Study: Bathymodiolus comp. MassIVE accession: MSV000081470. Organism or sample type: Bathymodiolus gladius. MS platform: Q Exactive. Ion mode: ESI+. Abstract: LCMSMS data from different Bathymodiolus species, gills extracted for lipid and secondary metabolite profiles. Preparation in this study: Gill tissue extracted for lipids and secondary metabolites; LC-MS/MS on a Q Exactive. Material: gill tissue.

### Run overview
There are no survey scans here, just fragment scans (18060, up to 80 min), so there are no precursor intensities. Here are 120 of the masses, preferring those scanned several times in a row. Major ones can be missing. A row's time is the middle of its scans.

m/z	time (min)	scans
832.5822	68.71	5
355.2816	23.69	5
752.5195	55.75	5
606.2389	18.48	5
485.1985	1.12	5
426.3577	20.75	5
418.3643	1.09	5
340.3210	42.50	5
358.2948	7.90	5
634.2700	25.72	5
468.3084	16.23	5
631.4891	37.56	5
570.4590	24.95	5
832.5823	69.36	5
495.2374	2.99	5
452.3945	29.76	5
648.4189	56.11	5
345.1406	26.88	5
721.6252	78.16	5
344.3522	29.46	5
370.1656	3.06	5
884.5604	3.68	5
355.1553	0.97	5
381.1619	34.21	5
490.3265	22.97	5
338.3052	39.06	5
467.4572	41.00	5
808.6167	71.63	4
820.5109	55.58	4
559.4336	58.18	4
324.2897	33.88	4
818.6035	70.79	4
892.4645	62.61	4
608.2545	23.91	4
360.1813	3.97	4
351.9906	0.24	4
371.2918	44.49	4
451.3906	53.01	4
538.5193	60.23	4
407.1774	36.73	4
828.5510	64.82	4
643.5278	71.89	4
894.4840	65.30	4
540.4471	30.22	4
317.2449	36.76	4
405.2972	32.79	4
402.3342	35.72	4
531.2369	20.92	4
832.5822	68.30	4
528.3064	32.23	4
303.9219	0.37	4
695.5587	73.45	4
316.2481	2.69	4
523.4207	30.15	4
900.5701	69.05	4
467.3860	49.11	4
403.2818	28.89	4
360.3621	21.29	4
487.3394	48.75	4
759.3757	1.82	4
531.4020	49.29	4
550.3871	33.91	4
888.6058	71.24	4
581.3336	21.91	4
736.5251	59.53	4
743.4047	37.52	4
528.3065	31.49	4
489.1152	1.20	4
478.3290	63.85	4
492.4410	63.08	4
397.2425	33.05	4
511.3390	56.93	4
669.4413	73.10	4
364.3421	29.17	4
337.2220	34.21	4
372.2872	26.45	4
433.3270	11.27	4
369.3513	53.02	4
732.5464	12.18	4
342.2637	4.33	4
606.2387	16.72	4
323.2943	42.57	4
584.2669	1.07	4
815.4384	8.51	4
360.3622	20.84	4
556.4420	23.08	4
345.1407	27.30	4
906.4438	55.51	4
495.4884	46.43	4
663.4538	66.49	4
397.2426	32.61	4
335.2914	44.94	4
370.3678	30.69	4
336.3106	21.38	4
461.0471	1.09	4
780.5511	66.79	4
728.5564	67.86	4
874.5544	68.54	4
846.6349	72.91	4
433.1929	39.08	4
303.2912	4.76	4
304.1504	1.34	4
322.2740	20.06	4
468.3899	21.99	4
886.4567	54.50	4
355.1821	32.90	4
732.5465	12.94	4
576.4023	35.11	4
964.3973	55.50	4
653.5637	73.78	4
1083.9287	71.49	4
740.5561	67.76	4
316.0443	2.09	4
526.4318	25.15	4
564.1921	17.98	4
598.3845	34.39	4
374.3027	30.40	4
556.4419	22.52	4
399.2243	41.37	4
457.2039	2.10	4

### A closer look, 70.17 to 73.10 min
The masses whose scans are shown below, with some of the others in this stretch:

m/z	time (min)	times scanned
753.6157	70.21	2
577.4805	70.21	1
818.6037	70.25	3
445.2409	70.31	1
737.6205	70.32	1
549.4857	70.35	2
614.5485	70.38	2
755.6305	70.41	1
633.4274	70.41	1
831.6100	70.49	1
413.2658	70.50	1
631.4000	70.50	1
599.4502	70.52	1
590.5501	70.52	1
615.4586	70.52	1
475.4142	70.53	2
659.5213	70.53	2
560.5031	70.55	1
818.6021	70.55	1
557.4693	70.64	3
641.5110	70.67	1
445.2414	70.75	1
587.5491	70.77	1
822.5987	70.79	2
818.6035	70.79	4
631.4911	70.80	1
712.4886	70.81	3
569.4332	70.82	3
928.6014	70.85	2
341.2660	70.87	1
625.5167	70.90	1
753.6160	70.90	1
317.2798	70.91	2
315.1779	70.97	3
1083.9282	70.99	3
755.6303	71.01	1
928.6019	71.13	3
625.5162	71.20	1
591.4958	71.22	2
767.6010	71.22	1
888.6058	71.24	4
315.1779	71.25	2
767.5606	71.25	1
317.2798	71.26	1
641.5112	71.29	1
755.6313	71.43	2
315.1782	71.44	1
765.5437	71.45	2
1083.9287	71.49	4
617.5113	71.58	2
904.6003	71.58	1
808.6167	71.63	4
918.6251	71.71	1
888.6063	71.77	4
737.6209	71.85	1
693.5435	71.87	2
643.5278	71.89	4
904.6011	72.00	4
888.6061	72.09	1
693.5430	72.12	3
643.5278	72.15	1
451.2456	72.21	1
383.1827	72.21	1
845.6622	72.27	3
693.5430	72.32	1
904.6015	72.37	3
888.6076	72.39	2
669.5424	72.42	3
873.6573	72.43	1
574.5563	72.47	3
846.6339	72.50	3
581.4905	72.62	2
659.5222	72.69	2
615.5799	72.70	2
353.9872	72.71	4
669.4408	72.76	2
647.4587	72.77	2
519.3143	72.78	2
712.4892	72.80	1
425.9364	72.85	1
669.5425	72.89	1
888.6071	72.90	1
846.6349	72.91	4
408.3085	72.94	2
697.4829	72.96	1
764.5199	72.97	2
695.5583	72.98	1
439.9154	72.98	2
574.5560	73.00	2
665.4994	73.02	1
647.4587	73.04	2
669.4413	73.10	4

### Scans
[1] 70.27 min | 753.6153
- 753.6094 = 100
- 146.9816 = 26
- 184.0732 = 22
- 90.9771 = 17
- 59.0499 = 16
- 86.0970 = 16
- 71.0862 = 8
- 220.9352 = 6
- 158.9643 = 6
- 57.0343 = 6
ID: Fragments with one fitting formula: 86.0970 C5H12N+, 71.0862 C5H11+.

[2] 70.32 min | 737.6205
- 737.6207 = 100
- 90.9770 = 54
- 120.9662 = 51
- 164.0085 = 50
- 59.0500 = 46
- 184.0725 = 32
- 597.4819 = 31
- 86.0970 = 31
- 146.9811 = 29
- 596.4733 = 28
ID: Fragments with one fitting formula: 86.0970 C5H12N+.

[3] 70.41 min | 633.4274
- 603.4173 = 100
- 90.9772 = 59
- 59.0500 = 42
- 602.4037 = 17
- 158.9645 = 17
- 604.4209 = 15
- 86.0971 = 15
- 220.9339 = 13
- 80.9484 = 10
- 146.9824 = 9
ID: Fragments with one fitting formula: 86.0971 C5H12N+.

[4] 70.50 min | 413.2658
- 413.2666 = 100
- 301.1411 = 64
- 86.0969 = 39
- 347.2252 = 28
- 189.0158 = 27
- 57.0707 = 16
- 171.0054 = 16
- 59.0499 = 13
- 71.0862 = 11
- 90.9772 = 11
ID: Fragments with one fitting formula: 86.0969 C5H12N+, 71.0862 C5H11+.

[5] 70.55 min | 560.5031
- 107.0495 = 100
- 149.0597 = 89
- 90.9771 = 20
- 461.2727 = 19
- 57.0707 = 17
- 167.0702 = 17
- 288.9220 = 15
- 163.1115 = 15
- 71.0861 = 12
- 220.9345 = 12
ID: Fragments with one fitting formula: 107.0495 C7H7O+, 71.0861 C5H11+.

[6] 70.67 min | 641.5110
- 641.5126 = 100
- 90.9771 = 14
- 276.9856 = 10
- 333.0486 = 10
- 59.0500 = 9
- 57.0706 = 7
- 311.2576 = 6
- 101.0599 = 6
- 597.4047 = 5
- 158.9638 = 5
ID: Best ion formula, uncertain: C39H70NaO5+. This scan alone may not settle the call.

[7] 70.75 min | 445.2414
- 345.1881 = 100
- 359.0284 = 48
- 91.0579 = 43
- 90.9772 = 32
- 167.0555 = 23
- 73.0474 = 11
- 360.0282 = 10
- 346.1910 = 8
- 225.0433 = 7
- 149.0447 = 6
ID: Fragments with one fitting formula: 149.0447 C5H9O5+.

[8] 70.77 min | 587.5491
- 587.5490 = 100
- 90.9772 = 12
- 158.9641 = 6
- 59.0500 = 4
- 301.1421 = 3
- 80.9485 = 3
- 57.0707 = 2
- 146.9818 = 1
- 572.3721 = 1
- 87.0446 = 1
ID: Best ion formula, uncertain: C36H72N2NaO2+. Another ion of the same compound would help confirm this.

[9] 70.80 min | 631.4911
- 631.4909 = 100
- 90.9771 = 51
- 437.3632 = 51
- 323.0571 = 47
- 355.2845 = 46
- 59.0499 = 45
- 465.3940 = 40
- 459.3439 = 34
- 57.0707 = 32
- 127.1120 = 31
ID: Fragments with one fitting formula: 127.1120 C8H15O+.

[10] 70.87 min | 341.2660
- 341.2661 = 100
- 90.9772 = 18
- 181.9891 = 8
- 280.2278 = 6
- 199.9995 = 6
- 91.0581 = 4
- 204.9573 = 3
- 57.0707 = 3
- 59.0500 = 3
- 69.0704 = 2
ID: Fragments with one fitting formula: 69.0704 C5H9+.

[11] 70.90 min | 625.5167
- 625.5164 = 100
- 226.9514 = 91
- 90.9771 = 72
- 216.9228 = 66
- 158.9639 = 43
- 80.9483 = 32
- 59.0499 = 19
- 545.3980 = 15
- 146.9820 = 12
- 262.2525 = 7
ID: Likely inorganic or metal-containing ion. (p = 0.80)

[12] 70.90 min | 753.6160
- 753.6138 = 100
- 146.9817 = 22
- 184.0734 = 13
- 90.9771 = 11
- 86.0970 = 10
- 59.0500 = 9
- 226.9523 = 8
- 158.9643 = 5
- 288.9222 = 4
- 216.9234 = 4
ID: Fragments with one fitting formula: 86.0970 C5H12N+.

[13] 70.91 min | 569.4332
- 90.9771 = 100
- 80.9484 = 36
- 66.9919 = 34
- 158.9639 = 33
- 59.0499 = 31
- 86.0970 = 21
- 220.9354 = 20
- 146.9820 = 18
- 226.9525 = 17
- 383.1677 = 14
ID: Fragments with one fitting formula: 86.0970 C5H12N+.

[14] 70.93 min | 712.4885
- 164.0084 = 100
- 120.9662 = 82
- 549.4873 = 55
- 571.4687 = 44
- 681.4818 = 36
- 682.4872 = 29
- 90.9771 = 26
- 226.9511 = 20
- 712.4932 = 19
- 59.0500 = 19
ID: C37H72NNaO8P+; most likely C37H72NO8P as [M+Na]+. No structure assigned.

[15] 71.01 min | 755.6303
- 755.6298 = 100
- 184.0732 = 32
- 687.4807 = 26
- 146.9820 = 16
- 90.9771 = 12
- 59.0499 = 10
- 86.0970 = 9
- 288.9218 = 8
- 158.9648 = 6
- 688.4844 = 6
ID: Fragments with one fitting formula: 86.0970 C5H12N+.

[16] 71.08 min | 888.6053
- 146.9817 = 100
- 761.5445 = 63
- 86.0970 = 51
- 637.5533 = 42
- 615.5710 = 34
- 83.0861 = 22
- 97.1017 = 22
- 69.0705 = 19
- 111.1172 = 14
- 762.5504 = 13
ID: Fragments with one fitting formula: 111.1172 C8H15+, 97.1017 C7H13+, 86.0970 C5H12N+, 83.0861 C6H11+, 69.0705 C5H9+.

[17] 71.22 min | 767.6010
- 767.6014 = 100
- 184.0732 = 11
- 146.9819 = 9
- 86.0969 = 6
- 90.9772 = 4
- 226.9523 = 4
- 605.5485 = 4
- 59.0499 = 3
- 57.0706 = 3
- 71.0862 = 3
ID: Precursor loses C6H10O5 to 605.5485. Fragments with one fitting formula: 86.0969 C5H12N+, 71.0862 C5H11+.

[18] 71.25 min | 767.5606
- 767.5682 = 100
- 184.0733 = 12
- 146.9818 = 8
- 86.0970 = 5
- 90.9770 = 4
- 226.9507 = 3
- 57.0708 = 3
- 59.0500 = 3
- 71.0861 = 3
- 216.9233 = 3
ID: Fragments with one fitting formula: 86.0970 C5H12N+, 71.0861 C5H11+.

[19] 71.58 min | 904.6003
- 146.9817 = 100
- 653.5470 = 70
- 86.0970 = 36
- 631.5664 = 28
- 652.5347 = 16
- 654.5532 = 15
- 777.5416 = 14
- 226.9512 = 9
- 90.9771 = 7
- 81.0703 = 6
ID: Fragments with one fitting formula: 86.0970 C5H12N+, 81.0703 C6H9+.

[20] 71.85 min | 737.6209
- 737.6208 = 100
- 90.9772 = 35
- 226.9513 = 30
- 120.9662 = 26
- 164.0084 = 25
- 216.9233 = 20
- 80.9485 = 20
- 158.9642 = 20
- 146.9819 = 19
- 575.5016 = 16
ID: Not annotated.

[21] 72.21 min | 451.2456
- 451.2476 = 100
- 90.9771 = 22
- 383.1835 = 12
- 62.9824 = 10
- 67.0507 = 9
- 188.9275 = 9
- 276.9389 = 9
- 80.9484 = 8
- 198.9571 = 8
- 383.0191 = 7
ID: Precursor loses C5H8 to 383.1835.

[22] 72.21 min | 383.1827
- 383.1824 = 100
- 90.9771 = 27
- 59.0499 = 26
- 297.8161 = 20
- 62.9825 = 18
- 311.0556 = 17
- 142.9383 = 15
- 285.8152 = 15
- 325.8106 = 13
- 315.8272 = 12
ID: Unknown.

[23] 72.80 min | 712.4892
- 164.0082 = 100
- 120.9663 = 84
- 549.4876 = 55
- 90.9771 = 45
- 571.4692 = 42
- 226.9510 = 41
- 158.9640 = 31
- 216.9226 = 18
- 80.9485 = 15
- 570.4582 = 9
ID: C37H72NNaO8P+; most likely C37H72NO8P as [M+Na]+. No structure assigned. Some main peaks are unassigned, so the spectrum may be mixed.

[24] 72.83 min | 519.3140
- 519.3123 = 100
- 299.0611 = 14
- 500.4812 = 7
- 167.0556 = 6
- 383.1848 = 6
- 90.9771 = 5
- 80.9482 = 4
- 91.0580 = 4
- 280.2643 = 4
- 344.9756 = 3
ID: Unknown.

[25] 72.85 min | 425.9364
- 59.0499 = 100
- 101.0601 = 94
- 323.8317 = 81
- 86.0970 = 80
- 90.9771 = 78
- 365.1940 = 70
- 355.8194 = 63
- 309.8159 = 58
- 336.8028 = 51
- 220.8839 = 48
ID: Likely inorganic or metal-containing ion. (p = 0.80)

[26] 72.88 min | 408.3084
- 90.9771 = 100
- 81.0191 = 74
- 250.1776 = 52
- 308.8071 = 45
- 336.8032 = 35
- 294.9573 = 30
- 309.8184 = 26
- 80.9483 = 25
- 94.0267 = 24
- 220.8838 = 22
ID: Unassigned.

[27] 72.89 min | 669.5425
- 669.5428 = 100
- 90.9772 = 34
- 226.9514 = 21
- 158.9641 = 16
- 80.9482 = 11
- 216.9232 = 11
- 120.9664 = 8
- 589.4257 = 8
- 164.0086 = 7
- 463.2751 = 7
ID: Likely inorganic or metal-containing ion. (p = 0.80)

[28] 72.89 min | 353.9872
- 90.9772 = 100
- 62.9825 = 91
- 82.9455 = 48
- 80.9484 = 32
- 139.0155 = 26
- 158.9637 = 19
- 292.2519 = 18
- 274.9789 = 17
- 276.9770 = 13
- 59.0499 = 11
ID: Likely inorganic or metal-containing ion. (p = 0.80)

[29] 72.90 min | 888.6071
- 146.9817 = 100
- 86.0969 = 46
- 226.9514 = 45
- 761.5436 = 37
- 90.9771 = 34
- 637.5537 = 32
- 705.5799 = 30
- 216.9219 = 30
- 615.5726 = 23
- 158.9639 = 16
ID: Fragments with one fitting formula: 86.0969 C5H12N+.

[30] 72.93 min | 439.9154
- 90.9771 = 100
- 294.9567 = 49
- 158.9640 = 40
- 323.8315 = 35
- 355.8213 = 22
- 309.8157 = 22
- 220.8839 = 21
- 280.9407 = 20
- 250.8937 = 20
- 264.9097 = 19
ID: Likely inorganic or metal-containing ion. (p = 0.80)

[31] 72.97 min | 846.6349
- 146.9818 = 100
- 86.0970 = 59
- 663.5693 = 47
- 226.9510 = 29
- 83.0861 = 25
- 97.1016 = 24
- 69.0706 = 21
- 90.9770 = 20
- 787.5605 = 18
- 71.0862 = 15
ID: Best ion formula, uncertain: C48H90NNaO7P+. This spectrum alone may not be enough to confirm it. (p = 0.73).
Assigned peaks:
69.0706: C5H9+
71.0862: C5H11+
83.0861: C6H11+
86.0970: C5H12N+
97.1016: C7H13+
146.9818: C2H5NaO4P+

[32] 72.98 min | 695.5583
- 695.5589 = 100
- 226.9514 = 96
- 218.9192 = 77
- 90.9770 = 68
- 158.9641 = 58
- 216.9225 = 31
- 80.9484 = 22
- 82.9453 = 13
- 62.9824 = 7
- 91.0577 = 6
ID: Likely inorganic or metal-containing ion. (p = 0.80)

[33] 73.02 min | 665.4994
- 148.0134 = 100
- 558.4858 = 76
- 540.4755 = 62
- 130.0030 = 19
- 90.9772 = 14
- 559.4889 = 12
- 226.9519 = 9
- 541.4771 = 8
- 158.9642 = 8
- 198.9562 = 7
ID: C36H71N2NaO5P+; most likely C36H71N2O5P as [M+Na]+. No structure assigned. Another ion of the same compound would help confirm this. (p = 0.71).
Assigned peaks:
148.0134: C2H8NNaO3P+
540.4755: C34H63NNaO2+ (C2H8NO3P lost)

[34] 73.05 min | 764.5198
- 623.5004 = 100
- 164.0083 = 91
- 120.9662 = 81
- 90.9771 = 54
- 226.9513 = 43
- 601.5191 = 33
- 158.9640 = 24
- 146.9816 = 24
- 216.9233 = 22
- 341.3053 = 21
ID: Best ion formula, uncertain: C41H76NNaO8P+.

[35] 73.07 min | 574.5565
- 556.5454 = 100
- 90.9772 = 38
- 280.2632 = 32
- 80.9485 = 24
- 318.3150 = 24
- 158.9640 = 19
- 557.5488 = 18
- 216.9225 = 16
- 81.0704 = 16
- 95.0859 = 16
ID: Best ion formula, uncertain: C38H72NO2+.

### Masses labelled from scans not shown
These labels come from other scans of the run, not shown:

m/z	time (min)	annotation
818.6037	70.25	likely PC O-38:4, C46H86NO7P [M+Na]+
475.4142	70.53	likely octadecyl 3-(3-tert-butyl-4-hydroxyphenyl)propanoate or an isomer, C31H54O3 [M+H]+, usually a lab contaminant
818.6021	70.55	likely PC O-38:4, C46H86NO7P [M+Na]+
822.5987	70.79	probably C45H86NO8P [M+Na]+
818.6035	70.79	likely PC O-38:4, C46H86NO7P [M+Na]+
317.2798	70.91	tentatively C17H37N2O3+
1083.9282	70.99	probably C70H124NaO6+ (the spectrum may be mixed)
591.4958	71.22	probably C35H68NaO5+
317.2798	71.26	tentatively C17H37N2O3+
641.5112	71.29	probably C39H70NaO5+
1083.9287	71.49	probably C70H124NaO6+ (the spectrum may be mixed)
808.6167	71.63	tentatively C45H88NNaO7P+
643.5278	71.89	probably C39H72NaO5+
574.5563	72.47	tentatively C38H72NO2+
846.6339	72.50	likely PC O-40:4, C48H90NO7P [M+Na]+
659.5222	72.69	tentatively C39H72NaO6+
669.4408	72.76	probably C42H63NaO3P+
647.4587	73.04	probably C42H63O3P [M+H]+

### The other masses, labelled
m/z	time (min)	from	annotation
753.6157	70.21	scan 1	not assigned
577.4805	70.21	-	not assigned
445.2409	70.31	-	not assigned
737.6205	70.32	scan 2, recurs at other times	not assigned (perhaps background, or a peak's tail)
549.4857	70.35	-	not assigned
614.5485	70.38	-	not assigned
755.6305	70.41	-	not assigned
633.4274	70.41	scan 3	not assigned
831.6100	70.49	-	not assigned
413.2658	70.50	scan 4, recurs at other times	not assigned (perhaps background, or a peak's tail)
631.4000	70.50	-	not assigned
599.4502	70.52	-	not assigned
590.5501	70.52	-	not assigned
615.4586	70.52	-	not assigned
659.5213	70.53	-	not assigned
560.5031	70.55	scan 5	not assigned
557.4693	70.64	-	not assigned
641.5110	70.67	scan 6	tentatively C39H70NaO5+
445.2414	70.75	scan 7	not assigned
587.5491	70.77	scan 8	tentatively C36H72N2NaO2+
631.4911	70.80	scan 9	not assigned
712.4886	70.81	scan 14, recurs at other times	probably C37H72NO8P [M+Na]+ (perhaps background, or a peak's tail)
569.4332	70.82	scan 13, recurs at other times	not assigned (perhaps background, or a peak's tail)
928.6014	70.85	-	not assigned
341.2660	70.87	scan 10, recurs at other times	not assigned (perhaps background, or a peak's tail)
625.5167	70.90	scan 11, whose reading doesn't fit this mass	not assigned
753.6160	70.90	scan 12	not assigned
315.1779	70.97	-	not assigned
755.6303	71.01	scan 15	not assigned
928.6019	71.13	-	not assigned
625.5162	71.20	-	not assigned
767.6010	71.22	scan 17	not assigned
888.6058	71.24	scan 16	not assigned
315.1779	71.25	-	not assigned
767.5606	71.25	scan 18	not assigned
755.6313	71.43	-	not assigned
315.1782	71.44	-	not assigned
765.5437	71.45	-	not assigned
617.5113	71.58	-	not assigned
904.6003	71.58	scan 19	not assigned
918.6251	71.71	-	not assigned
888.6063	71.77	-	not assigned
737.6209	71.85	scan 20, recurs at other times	not assigned (perhaps background, or a peak's tail)
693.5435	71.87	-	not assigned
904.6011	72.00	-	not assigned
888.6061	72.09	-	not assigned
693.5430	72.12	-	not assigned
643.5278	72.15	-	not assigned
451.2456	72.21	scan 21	not assigned
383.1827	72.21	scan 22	not assigned
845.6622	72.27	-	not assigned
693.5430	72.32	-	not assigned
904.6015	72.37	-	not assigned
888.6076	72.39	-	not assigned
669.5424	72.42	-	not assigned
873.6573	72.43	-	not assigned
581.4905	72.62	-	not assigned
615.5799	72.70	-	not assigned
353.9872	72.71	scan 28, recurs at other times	probably an inorganic or metal-containing ion (perhaps background, or a peak's tail)
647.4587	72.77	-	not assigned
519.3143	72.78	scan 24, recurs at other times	not assigned (perhaps background, or a peak's tail)
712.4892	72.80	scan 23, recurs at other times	probably C37H72NO8P [M+Na]+ (the spectrum may be mixed) (perhaps background, or a peak's tail)
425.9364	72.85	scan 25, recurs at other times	probably an inorganic or metal-containing ion (perhaps background, or a peak's tail)
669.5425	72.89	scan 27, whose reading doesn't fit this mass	not assigned
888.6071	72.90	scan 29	not assigned
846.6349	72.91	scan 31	tentatively C48H90NNaO7P+
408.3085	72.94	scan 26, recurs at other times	not assigned (perhaps background, or a peak's tail)
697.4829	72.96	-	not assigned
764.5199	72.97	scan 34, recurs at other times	tentatively C41H76NNaO8P+ (perhaps background, or a peak's tail)
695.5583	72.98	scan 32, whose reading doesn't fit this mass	not assigned
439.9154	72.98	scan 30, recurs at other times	probably an inorganic or metal-containing ion (perhaps background, or a peak's tail)
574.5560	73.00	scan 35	tentatively C38H72NO2+
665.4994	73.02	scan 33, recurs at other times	probably C36H71N2O5P [M+Na]+ (perhaps background, or a peak's tail)
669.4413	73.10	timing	probably [M+Na]+ of the molecule that gives 647.4587 (C42H63O3P)

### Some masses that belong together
- At 73.04 min, 2 masses probably come from one molecule, C42H63O3P: 647.4587 [M+H]+ and 669.4413 [M+Na]+.